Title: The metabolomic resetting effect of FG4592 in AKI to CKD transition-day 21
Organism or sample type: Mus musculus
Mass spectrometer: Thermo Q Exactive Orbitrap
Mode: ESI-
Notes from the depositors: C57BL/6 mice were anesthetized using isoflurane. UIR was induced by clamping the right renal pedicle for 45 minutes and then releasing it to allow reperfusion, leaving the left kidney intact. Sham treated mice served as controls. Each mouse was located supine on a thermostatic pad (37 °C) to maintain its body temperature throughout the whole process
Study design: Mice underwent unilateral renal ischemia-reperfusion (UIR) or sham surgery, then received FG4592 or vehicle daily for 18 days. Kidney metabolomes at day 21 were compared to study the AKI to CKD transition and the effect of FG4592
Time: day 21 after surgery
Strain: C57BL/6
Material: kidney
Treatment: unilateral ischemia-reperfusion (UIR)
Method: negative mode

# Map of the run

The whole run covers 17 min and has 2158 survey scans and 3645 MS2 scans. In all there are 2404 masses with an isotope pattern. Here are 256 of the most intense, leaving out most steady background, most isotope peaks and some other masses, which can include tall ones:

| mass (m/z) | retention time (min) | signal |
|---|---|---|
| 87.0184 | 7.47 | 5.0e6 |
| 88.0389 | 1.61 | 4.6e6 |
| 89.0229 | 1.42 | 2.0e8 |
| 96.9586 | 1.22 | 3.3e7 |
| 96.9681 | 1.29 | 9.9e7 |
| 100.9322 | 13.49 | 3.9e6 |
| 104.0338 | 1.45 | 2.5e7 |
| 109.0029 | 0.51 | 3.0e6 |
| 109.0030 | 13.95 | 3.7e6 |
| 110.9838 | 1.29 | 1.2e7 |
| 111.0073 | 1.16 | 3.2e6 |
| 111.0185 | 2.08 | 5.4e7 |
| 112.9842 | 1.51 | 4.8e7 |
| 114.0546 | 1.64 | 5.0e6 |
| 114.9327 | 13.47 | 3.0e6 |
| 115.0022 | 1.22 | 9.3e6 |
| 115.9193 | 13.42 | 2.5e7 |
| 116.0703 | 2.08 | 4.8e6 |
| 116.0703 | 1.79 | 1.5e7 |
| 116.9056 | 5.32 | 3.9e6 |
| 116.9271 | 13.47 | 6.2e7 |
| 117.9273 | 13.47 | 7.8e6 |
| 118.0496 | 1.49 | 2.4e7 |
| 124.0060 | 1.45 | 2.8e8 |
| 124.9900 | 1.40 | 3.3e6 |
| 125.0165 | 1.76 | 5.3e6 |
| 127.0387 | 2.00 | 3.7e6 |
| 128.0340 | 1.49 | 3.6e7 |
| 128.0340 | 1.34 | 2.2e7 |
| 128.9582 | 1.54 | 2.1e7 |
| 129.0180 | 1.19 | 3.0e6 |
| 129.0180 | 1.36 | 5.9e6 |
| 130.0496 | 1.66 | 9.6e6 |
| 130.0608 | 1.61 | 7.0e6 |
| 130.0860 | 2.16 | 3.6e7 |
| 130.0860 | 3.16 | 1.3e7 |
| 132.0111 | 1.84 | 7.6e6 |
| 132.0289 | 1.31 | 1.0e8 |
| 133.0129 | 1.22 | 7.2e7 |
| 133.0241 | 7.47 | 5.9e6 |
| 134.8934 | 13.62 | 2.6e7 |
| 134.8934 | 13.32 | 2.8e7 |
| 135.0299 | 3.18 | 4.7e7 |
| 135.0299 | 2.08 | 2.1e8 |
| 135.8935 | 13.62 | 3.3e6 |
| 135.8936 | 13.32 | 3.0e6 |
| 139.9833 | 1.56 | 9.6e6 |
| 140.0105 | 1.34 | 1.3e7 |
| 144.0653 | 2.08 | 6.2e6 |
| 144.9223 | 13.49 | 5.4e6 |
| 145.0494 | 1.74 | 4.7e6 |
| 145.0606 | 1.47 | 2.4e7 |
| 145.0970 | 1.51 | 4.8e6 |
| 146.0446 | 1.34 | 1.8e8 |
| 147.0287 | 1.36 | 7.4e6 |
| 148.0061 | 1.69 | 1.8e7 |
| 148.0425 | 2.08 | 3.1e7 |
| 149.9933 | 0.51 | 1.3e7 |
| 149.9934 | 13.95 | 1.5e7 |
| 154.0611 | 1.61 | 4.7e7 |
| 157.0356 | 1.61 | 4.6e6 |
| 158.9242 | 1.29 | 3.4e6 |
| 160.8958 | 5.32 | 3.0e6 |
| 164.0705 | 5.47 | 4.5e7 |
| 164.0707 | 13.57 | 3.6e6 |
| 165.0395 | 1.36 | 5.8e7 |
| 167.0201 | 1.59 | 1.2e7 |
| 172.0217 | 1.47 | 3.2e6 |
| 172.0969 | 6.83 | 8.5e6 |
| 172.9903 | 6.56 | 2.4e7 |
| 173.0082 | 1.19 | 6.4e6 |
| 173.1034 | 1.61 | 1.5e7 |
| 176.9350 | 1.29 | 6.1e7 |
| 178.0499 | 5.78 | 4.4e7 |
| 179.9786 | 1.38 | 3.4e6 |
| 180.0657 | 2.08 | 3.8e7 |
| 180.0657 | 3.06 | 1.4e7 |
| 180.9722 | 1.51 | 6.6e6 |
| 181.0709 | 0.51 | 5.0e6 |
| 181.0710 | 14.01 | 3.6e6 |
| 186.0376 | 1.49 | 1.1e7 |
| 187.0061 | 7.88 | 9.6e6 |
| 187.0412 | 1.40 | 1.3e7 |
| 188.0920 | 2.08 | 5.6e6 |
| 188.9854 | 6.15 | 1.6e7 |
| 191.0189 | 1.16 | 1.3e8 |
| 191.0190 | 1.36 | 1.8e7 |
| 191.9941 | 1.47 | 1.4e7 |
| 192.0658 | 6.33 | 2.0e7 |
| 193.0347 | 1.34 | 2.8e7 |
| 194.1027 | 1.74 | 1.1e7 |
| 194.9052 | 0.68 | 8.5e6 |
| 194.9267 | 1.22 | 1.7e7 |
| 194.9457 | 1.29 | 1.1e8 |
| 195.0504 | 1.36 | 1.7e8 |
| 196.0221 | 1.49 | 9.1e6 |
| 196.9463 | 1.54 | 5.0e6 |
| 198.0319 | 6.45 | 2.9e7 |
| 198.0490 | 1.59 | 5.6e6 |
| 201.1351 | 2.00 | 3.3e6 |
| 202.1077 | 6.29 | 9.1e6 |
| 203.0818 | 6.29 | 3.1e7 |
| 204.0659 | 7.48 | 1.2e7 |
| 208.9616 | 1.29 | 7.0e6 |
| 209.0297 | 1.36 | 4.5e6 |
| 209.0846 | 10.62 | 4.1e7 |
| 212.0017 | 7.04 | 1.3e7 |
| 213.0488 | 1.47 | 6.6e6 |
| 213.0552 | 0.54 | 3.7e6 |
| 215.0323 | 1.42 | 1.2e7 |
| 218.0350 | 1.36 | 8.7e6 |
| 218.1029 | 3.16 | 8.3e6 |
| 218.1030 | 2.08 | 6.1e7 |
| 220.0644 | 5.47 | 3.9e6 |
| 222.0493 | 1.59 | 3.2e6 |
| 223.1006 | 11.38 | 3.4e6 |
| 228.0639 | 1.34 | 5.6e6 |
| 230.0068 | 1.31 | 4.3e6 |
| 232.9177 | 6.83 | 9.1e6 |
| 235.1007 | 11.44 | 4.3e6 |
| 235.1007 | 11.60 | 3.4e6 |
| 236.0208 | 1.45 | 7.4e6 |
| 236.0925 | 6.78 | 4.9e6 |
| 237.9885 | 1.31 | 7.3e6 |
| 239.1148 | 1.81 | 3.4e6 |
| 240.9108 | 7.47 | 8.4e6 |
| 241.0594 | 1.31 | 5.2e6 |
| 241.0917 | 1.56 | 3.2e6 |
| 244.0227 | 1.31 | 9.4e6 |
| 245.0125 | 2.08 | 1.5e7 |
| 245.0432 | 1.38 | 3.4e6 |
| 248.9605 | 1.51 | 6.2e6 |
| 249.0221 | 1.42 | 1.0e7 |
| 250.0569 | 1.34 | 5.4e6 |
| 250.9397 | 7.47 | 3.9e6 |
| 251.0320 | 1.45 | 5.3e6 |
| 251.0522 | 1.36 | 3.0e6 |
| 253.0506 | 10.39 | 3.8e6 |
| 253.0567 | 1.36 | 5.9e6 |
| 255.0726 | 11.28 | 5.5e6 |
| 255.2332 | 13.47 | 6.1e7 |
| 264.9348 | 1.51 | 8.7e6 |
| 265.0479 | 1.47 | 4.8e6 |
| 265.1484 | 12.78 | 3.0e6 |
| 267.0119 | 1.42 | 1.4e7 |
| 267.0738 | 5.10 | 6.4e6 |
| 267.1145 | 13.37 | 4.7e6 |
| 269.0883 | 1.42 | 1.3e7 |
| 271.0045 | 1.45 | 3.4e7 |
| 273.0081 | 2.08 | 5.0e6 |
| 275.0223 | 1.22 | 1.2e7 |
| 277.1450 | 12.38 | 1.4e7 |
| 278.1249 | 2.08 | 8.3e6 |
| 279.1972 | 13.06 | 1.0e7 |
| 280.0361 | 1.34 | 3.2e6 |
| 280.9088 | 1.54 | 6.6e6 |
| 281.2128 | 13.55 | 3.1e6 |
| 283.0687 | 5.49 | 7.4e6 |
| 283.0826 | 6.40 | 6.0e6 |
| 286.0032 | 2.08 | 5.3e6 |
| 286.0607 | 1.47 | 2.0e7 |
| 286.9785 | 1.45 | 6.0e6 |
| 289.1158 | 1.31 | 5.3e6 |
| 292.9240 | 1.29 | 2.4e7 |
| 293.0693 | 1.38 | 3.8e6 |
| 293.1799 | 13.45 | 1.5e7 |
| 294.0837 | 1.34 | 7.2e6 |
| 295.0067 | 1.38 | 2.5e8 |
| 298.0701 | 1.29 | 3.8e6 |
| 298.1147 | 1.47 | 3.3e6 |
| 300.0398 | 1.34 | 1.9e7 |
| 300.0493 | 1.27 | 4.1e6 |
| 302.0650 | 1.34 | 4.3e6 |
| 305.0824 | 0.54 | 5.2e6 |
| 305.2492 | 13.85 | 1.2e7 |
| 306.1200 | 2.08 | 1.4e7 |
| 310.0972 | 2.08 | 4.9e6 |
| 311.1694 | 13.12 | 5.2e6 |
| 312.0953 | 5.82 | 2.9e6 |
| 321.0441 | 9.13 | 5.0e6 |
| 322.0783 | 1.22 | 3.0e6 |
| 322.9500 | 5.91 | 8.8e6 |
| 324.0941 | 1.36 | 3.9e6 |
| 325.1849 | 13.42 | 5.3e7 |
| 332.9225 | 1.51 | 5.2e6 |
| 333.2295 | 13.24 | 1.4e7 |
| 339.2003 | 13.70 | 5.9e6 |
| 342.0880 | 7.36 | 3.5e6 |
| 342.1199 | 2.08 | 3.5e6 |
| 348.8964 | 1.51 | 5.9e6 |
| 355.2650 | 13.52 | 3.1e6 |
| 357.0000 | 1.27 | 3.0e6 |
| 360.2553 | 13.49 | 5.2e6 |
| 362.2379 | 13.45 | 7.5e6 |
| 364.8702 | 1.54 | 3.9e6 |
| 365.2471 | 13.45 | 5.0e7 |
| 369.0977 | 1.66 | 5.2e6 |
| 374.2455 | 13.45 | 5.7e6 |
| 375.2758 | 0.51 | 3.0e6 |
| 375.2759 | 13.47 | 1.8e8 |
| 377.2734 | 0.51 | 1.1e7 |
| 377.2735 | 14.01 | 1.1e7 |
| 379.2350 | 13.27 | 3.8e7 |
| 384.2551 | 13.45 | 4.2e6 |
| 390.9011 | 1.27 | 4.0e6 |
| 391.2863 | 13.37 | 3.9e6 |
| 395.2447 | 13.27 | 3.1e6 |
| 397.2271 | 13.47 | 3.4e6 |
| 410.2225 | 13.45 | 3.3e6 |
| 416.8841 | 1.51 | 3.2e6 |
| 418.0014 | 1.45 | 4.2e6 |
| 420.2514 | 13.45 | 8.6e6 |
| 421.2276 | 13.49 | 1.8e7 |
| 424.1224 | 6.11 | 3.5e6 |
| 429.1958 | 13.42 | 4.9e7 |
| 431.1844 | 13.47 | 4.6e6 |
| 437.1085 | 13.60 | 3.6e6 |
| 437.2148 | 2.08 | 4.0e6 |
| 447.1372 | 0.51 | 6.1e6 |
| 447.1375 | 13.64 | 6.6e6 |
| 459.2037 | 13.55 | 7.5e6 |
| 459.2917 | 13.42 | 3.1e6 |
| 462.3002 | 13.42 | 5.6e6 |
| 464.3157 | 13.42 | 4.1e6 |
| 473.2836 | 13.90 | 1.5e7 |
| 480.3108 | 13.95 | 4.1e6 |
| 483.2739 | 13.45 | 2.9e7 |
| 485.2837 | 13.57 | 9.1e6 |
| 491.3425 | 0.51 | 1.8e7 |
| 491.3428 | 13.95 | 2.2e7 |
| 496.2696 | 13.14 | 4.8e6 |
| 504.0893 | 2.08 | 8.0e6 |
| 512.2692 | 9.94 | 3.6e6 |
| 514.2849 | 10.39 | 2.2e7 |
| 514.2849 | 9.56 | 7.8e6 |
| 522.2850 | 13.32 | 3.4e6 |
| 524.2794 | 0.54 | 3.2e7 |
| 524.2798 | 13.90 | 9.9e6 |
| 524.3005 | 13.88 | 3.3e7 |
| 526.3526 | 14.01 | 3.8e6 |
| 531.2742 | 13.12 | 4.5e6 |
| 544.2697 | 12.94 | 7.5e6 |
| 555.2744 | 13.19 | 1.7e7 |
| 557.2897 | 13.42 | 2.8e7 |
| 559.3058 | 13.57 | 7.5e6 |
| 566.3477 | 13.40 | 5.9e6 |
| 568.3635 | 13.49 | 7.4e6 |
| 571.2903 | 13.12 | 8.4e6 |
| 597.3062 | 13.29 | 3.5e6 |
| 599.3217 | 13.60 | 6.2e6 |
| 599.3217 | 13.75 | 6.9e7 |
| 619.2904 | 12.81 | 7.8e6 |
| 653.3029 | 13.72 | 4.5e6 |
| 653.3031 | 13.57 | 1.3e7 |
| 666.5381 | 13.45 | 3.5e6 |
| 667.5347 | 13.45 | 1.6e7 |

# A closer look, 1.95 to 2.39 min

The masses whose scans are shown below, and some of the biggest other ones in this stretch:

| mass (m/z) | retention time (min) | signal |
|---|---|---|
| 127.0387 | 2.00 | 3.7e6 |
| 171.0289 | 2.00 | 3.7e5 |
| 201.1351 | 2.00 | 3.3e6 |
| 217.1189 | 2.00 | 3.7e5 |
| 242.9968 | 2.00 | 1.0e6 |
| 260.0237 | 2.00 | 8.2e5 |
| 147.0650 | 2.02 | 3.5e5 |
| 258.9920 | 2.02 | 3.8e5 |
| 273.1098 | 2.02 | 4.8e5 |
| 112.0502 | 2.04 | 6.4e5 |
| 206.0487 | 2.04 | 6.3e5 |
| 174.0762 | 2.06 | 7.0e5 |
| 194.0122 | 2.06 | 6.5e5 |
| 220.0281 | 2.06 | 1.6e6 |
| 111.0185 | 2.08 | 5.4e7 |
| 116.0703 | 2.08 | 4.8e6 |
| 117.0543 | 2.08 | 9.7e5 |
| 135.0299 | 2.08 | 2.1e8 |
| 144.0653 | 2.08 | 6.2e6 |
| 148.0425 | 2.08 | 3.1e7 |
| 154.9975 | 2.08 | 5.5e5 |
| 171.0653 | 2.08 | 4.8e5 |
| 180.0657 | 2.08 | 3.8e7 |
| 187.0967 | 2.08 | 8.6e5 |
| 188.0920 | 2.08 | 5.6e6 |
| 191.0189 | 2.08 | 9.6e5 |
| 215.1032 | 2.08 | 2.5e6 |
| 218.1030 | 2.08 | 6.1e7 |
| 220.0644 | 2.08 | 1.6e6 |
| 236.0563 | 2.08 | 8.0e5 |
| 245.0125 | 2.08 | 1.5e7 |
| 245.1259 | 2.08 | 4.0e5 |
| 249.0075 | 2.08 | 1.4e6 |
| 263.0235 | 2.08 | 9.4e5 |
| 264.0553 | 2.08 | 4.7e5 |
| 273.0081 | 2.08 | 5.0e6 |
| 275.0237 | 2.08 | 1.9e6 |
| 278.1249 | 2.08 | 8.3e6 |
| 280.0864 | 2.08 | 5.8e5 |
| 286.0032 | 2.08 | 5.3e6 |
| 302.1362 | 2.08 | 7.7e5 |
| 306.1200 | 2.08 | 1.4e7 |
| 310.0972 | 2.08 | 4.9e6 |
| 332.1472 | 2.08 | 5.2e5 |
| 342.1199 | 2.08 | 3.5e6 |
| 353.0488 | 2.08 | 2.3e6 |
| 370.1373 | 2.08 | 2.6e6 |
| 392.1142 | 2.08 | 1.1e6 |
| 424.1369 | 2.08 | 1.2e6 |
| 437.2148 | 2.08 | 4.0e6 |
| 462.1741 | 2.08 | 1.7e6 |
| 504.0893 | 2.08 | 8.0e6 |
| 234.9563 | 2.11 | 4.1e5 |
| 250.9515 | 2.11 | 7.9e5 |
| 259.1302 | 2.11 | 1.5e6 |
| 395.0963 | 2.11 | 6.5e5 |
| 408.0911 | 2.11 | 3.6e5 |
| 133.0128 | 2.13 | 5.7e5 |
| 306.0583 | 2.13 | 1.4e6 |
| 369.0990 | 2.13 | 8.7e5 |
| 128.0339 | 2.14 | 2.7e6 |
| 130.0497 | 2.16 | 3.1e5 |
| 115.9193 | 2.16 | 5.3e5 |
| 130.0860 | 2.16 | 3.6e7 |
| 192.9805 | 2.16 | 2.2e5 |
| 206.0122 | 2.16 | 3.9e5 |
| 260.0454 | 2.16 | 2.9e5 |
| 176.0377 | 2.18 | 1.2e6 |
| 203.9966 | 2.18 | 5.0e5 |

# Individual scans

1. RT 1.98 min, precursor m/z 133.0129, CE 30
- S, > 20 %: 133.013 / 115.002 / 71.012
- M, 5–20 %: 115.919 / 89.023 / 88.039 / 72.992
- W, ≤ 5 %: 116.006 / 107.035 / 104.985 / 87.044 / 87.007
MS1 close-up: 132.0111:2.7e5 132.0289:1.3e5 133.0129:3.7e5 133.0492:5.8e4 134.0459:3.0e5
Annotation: C4H6O5, seen as [M-H]-. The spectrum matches Malic acid, O=C(O)CC(O)C(=O)O (MSI level 2).
Annotated peaks: 71.012: C3H3O2- (CH2O3 lost); 72.992: C2HO3- (C2H4O2 lost); 87.007: C3H3O3- (CH2O2 lost); 89.023: C3H5O3- (CO2 lost); 115.002: C4H3O4- (H2O lost); 133.013: precursor

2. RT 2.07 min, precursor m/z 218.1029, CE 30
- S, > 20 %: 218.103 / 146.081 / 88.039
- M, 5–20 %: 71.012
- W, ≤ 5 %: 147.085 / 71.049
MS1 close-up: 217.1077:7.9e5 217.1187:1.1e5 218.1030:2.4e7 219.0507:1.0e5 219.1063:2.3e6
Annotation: C9H17NO5, seen as [M-H]-. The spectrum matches pantothenic acid, CC(C)(CO)C(O)C(=O)NCCC(=O)O (MSI level 2).
Annotated peaks: 71.012: C3H3O2- (C6H13NO3 lost); 71.049: C4H7O- (C5H9NO4 lost); 88.039: C3H6NO2- (C6H10O3 lost); 146.081: C6H12NO3- (C3H4O2 lost); 218.103: precursor

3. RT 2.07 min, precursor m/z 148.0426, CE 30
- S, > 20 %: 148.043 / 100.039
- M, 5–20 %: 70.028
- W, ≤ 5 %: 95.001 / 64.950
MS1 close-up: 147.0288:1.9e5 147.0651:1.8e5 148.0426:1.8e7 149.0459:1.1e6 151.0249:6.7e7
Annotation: Likely formula C5H11NO2S ([M-H]-, ion C5H10NO2S-). Confidence 0.91.
Candidates for C5H11NO2S [M-H]-, with the chance of each: Methionine, CSCCC(N)C(=O)O (34%); other (66%)
Annotated peaks: 70.028: C3H4NO- (C2H6OS lost); 100.039: C4H6NO2- (CH4S lost); 148.043: precursor

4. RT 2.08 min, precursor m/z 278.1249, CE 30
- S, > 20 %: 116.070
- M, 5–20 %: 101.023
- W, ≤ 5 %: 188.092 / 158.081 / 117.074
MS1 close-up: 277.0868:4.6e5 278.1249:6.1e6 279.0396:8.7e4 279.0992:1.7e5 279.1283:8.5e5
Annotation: Likely formula C11H21NO7 ([M-H]-, ion C11H20NO7-). Confidence 0.99.
Annotated peaks: 101.023: C4H5O3- (C7H15NO4 lost); 116.070: C5H10NO2- (C6H10O5 lost)

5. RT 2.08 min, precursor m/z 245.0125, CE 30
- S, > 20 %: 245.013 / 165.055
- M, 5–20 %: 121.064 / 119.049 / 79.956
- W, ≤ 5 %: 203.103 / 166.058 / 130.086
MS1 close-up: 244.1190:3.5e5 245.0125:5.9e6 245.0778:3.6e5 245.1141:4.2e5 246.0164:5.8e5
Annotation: Likely formula C9H10O6S ([M-H]-, ion C9H9O6S-). Confidence 0.98.
Candidates for C9H10O6S [M-H]-, with the chance of each: 2-[4-(sulfooxy)phenyl]propanoic acid, CC(C(=O)O)c1ccc(OS(=O)(=O)O)cc1 (13%); 3-[4-(sulfooxy)phenyl]propanoic acid, O=C(O)CCc1ccc(OS(=O)(=O)O)cc1 (12%); 3-(3-Hydroxyphenyl)propionic acid sulfate, O=C(O)CCc1cccc(OS(=O)(=O)O)c1 (11%); other (64%)
Annotated peaks: 119.049: C8H7O- (CH2O5S lost); 121.064: C8H9O- (CO5S lost); 165.055: C9H9O3- (SO3 lost); 245.013: precursor

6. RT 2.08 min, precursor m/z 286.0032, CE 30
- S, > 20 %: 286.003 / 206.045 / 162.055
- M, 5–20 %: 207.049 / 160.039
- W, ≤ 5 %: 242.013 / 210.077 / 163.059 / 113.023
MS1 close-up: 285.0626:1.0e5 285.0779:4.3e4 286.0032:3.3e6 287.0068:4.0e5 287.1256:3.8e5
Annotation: Likely formula C10H9NO7S ([M-H]-, ion C10H8NO7S-). Confidence 0.99.
Annotated peaks: 160.039: C9H6NO2- (CH2O5S lost); 162.055: C9H8NO2- (CO5S lost); 206.045: C10H8NO4- (SO3 lost)

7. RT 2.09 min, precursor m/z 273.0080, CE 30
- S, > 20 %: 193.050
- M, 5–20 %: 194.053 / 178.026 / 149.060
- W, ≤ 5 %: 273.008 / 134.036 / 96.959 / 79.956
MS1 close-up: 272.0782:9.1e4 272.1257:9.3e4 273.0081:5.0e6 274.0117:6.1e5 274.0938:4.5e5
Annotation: Likely formula C10H10O7S ([M-H]-, ion C10H9O7S-). Confidence 1.00.
Candidates for C10H10O7S [M-H]-, with the chance of each: ferulic acid 4-sulfate, COc1cc(C=CC(=O)O)ccc1OS(=O)(=O)O (48%); Isoferulic acid 3-sulfate, COc1ccc(C=CC(=O)O)cc1OS(=O)(=O)O (9%); other (43%)
Annotated peaks: 96.959: HO4S- (C10H8O3 lost); 149.060: C9H9O2- (CO5S lost); 193.050: C10H9O4- (SO3 lost); 273.008: precursor

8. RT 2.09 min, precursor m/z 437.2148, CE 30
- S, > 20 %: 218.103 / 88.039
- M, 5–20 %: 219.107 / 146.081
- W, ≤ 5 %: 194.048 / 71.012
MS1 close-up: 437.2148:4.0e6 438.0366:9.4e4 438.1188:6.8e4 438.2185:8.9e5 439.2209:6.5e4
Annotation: Appears at about the same time as scan 2, and together they fit one molecule, C9H17NO5, as [M-H]- there and [2M-H]- here. So this ion is probably C18H33N2O10-.
Annotated peaks: 88.039: C3H6NO2-; 146.081: C6H12NO3-; 218.103: C9H16NO5-

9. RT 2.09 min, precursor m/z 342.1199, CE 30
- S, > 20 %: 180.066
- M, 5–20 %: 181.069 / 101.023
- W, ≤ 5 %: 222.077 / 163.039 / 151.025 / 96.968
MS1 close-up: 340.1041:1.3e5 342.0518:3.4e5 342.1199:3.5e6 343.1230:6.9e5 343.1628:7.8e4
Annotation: Likely formula C15H21NO8 ([M-H]-, ion C15H20NO8-). This scan alone may not settle the call. Confidence 0.83.
Annotated peaks: 101.023: C4H5O3-; 180.066: C9H10NO3- (C6H10O5 lost)

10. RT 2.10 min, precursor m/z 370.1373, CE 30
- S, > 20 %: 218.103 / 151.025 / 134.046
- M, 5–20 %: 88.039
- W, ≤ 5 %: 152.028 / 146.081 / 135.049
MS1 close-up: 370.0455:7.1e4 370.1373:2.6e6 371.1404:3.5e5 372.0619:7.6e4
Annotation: By mass alone: 88.039 C3H6NO2-. Ranked ion formulas (unconfirmed): C12H25N3O8P- 0.14. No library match.

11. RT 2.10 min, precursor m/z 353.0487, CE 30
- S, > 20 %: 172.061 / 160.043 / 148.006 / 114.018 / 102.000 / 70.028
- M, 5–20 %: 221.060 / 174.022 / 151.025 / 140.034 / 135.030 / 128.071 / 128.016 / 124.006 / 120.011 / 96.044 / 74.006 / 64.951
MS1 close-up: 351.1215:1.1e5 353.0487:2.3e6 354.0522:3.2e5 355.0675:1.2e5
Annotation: By mass alone: 114.018 C4H4NO3-, 70.028 C3H4NO-. No formula scored well. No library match.

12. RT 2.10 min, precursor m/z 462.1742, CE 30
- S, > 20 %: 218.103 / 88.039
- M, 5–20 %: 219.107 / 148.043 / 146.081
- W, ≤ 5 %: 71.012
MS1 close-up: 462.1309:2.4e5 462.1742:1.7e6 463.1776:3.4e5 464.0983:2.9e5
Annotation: Ranked ion formulas (unconfirmed): C23H28NO9- 0.77; C20H32NO9S- 0.11. If right, neutral C23H29NO9, [M-H]-. If C23H28NO9-: fragment formulas: 218.103 C9H16NO5-, 146.081 C6H12NO3-, 88.039 C3H6NO2-. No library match.

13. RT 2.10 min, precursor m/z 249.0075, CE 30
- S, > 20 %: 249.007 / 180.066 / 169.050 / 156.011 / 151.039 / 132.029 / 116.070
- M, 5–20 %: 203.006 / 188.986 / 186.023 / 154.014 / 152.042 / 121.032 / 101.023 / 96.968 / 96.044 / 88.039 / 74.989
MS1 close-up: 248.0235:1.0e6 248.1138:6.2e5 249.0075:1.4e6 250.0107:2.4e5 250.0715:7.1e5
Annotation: Neutral losses: SO3 to 169.050. No formula scored well. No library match.

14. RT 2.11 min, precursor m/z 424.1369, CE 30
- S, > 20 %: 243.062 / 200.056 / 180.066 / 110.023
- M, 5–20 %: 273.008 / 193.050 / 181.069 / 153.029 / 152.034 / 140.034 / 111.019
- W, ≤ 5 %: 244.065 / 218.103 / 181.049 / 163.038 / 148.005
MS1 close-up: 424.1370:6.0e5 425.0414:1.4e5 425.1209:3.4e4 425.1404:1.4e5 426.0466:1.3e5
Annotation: Ranked ion formulas (unconfirmed): C16H27NO10P- 0.24. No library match.

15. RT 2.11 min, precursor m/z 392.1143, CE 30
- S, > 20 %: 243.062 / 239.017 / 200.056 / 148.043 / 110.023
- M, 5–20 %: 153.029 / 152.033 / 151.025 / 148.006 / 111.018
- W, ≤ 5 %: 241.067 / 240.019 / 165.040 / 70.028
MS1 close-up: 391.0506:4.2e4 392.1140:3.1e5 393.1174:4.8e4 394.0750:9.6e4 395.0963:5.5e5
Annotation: Composition C13H21F3NO9-; not identified further. Another ion of the same compound would help confirm this. Confidence 0.98.
Annotated peaks: 70.028: C3H4NO-; 148.006: CH4F2NO5-; 151.025: C4H7O6-; 165.040: C5H9O6-; 239.017: C7H8FO8- (C6H13F2NO lost)

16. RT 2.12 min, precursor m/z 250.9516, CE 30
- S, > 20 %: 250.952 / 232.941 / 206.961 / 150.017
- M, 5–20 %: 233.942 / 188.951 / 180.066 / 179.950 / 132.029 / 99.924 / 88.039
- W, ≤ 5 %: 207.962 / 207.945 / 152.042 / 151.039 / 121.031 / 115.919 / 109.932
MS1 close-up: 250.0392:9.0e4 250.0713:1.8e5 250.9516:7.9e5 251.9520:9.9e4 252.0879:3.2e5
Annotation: Reads as inorganic or metal-containing ion. Confidence 0.80.

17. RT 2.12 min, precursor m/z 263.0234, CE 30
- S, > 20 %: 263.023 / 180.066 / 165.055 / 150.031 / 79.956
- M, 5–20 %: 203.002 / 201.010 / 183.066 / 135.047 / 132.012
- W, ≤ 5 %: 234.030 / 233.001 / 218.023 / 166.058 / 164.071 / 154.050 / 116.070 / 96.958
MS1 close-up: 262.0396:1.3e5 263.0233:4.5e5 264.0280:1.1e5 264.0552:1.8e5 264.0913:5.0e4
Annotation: Likely formula C9H12O7S ([M-H]-, ion C9H11O7S-). Confidence 0.95.
Annotated peaks: 165.055: C9H9O3- (H2O4S lost); 183.066: C9H11O4- (SO3 lost); 263.023: precursor

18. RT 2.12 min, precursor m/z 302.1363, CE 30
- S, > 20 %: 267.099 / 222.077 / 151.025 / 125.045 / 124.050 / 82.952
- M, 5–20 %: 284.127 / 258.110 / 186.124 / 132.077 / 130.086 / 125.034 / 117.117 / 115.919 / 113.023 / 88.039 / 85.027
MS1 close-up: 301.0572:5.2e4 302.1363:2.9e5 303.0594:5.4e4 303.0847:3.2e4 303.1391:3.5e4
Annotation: Neutral losses: H2O + NH3 to 267.099. Ranked ion formulas (unconfirmed): C17H20NO4- 0.74. If right, neutral C17H21NO4, [M-H]-. If C17H20NO4-: assigned ions: 284.127 C17H18NO3-, 267.099 C17H15O3-, 258.110 C15H16NO3-, 222.077 C11H12NO4-, 130.086 C6H12NO2-, 113.023 C5H5O3-, 88.039 C3H6NO2-, 85.027 C4H5O2-. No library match.

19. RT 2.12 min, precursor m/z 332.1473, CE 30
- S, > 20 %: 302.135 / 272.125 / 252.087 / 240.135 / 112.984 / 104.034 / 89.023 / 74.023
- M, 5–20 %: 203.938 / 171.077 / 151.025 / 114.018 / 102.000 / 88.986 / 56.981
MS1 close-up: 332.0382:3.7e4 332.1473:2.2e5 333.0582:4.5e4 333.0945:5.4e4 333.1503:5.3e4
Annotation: Neutral losses: CH2O to 302.135, C2H4O2 to 272.125. By mass alone: 114.018 C4H4NO3-, 104.034 C3H6NO3-, 89.023 C3H5O3-, 74.023 C2H4NO2-. No formula scored well. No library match.

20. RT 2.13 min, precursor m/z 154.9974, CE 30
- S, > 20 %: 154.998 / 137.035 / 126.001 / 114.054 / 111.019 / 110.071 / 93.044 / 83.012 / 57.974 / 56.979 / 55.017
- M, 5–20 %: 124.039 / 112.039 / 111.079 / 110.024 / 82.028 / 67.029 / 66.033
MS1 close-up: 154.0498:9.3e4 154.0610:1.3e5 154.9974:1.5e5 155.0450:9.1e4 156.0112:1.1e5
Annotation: No formula scored well. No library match.

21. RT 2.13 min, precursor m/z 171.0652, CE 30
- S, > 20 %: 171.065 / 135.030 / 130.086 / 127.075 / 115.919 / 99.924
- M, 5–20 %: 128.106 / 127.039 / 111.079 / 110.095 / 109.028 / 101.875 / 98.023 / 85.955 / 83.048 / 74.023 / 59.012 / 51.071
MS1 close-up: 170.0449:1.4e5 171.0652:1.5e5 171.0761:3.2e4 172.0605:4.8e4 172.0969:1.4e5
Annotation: Likely formula C8H12O4 ([M-H]-, ion C8H11O4-).

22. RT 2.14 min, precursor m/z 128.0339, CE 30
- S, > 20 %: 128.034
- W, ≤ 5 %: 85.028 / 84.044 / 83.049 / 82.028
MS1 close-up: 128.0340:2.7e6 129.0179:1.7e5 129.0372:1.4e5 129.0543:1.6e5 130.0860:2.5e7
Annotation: Ion formula probably C5H6NO3-. This scan alone may not settle the call. Confidence 0.90.
Annotated peaks: 82.028: C4H4NO- (CH2O2 lost); 84.044: C4H6NO- (CO2 lost); 85.028: C4H5O2- (HNCO lost); 128.034: precursor

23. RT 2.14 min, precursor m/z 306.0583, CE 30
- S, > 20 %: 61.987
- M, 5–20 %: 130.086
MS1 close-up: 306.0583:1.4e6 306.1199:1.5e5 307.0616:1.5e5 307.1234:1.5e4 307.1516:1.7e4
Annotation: Reads as inorganic or metal-containing ion. Confidence 0.65.

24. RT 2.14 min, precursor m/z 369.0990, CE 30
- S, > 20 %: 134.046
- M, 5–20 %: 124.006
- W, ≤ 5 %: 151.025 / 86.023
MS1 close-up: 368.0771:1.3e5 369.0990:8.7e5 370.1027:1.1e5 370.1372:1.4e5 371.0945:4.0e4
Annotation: No formula scored well. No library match.

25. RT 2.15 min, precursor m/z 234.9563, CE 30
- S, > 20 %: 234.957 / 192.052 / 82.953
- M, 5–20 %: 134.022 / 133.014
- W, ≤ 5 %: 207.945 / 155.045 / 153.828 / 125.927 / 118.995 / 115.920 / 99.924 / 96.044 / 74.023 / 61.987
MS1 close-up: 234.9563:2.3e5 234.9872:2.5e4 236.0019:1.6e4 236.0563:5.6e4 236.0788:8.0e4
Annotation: Neutral losses: HCN to 207.945. No formula scored well. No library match.

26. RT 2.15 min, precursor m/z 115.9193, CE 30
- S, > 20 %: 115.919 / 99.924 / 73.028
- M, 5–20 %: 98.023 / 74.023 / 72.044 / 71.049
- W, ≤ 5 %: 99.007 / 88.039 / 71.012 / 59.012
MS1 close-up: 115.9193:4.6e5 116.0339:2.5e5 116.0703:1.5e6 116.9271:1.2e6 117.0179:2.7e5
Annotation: No formula scored well. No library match. The spectrum may be mixed.

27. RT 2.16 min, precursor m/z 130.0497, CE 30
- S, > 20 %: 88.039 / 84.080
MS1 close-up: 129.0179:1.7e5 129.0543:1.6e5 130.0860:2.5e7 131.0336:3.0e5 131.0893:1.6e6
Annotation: Tentatively N-acetylalanine, CC(=O)NC(C)C(=O)O (C5H9NO3, [M-H]-). Confidence 0.56. The spectrum may be mixed.
Candidates for C5H9NO3 [M-H]-, with the chance of each: N-acetylalanine, CC(=O)NC(C)C(=O)O (56%); N-Acetyl-beta-alanine, CC(=O)NCCC(=O)O (3%); other (41%)
Annotated peaks: 88.039: C3H6NO2- (C2H2O lost)

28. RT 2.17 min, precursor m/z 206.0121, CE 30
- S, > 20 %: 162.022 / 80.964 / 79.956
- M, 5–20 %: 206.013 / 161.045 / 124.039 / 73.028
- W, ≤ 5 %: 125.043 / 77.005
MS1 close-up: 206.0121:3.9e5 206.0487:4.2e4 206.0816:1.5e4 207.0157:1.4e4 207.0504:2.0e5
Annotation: Likely formula C6H9NO5S ([M-H]-, ion C6H8NO5S-). Confidence 0.74.
Annotated peaks: 73.028: C3H5O2- (C3H3NO3S lost); 80.964: HO3S- (C6H7NO2 lost); 124.039: C6H6NO2- (H2O3S lost); 162.022: C5H8NO3S- (CO2 lost)

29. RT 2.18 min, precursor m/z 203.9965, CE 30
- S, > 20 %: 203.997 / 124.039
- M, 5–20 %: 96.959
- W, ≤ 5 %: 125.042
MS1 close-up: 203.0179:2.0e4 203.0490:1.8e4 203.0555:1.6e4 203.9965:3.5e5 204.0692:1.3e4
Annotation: Likely formula C6H7NO5S ([M-H]-, ion C6H6NO5S-). Confidence 0.96.
Candidates for C6H7NO5S [M-H]-, with the chance of each: (3-amino-5-hydroxyphenyl) hydrogen sulfate, Nc1cc(O)cc(OS(=O)(=O)O)c1 (13%); (5-amino-2-hydroxyphenyl) hydrogen sulfate, Nc1ccc(O)c(OS(=O)(=O)O)c1 (10%); (2-amino-3-hydroxyphenyl) hydrogen sulfate, Nc1c(O)cccc1OS(=O)(=O)O (6%); other (71%)
Annotated peaks: 96.959: HO4S- (C6H5NO lost); 124.039: C6H6NO2- (SO3 lost); 203.997: precursor

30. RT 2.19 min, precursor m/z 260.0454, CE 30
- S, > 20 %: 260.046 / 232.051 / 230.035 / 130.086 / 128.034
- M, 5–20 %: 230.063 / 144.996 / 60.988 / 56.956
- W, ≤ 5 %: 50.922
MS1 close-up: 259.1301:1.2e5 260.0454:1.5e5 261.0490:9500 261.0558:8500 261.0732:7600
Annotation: Neutral losses: CO to 232.051, CH2O to 230.035. Ranked ion formulas (unconfirmed): C6H16NO6P2- 0.76. If right, neutral C6H17NO6P2, [M-H]-. If C6H16NO6P2-: assigned ions: 232.051 C5H16NO5P2-, 230.035 C5H14NO5P2-, 130.086 C6H12NO2-, 128.034 C5H6NO3-. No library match.

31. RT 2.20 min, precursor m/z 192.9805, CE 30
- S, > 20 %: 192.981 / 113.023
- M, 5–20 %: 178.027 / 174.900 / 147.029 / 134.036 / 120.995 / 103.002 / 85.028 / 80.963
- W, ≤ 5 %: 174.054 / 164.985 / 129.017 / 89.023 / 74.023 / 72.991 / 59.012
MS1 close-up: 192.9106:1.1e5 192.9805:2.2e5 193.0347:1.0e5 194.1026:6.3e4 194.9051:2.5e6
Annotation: Ion formula probably C5H5O6S-. Confidence 0.82. The spectrum may be mixed.
Annotated peaks: 59.012: C2H3O2- (C3H2O4S lost); 72.991: C2HO3- (C3H4O3S lost); 80.963: HO3S- (C5H4O3 lost); 85.028: C4H5O2- (CO4S lost); 103.002: C3H3O4- (C2H2O2S lost); 113.023: C5H5O3- (SO3 lost); 120.995: C3H5O3S- (C2O3 lost); 192.981: precursor

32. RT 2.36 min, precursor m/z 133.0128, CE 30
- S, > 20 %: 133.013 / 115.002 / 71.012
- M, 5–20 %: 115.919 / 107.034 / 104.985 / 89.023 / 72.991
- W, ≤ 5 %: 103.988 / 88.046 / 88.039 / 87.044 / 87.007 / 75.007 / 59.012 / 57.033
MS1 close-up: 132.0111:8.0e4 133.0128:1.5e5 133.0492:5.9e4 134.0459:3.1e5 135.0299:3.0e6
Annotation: [M-H]- of C4H6O5. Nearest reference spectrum Malic acid, O=C(O)CC(O)C(=O)O; the fit is partial, so an isomer is as likely.
Annotated peaks: 71.012: C3H3O2- (CH2O3 lost); 72.991: C2HO3- (C2H4O2 lost); 87.007: C3H3O3- (CH2O2 lost); 89.023: C3H5O3- (CO2 lost); 115.002: C4H3O4- (H2O lost); 133.013: precursor

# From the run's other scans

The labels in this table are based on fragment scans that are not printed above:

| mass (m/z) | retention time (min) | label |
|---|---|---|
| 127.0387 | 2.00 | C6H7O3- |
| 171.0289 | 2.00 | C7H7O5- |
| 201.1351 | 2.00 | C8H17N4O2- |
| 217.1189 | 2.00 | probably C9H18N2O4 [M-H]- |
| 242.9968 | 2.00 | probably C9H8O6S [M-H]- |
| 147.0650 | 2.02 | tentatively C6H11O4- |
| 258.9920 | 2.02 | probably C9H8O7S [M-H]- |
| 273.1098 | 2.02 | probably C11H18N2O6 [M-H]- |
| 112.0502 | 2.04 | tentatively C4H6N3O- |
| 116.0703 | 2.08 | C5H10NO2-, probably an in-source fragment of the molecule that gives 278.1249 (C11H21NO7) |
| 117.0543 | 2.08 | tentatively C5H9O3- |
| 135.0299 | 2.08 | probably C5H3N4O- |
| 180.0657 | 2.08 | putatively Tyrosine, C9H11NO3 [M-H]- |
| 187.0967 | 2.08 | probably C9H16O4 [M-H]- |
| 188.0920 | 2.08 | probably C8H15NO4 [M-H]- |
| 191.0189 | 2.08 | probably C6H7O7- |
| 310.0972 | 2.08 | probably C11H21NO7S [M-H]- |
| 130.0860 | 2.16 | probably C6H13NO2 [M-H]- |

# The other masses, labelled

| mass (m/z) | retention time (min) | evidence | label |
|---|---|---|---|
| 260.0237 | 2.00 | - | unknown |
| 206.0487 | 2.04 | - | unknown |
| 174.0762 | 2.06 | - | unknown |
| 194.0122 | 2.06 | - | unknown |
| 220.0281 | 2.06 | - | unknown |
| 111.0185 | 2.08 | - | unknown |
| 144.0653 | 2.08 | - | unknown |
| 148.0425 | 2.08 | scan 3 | probably C5H11NO2S [M-H]- |
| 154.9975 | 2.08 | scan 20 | unknown |
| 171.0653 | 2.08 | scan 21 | probably C8H12O4 [M-H]- |
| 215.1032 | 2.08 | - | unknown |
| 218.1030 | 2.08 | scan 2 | putatively pantothenic acid, C9H17NO5 [M-H]- |
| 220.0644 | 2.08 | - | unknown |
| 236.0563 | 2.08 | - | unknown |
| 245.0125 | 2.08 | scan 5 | probably C9H10O6S [M-H]- |
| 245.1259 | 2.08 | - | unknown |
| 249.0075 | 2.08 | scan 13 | unknown |
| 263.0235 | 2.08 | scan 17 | probably C9H12O7S [M-H]- |
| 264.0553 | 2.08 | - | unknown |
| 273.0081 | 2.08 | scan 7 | probably C10H10O7S [M-H]- |
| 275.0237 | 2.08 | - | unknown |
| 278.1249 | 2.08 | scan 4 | probably C11H21NO7 [M-H]- |
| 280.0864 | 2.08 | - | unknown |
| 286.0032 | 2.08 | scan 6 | probably C10H9NO7S [M-H]- |
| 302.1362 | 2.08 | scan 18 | unknown |
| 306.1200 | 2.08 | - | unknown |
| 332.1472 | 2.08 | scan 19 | unknown |
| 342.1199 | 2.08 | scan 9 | probably C15H21NO8 [M-H]- |
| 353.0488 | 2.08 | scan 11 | unknown |
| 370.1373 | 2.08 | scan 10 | unknown |
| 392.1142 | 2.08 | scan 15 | probably C13H21F3NO9- |
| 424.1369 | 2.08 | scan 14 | unknown |
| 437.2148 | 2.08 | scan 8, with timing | probably [2M-H]- of the molecule that gives 218.1030 (putatively pantothenic acid) |
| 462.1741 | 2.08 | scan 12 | unknown |
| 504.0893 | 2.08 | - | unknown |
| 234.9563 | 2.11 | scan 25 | unknown |
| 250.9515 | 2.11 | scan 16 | probably an inorganic or metal-containing ion |
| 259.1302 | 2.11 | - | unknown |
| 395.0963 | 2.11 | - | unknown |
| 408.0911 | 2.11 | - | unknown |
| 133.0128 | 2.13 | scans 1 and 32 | putatively Malic acid, C4H6O5 [M-H]- |
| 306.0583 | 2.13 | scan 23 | probably an inorganic or metal-containing ion |
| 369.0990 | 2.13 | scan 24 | unknown |
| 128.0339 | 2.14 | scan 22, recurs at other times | tentatively C5H6NO3- (perhaps background, or a peak's tail) |
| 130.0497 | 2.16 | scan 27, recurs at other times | tentatively N-acetylalanine, C5H9NO3 [M-H]- (the spectrum may be mixed) (perhaps background, or a peak's tail) |
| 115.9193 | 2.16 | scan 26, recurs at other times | unknown (perhaps background, or a peak's tail) |
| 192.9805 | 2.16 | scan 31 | tentatively C5H5O6S- (the spectrum may be mixed) |
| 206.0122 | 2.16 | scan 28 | probably C6H9NO5S [M-H]- |
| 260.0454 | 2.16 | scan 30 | unknown |
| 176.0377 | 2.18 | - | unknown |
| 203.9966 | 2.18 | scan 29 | probably C6H7NO5S [M-H]- |

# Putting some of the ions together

- At 2.08 min, 2 masses probably come from one molecule, putatively pantothenic acid (C9H17NO5): 218.1030 [M-H]- and 437.2148 [2M-H]-.
- At 2.08 min, 2 masses probably come from one molecule, C11H21NO7: 278.1249 [M-H]- and 116.0703 fragment.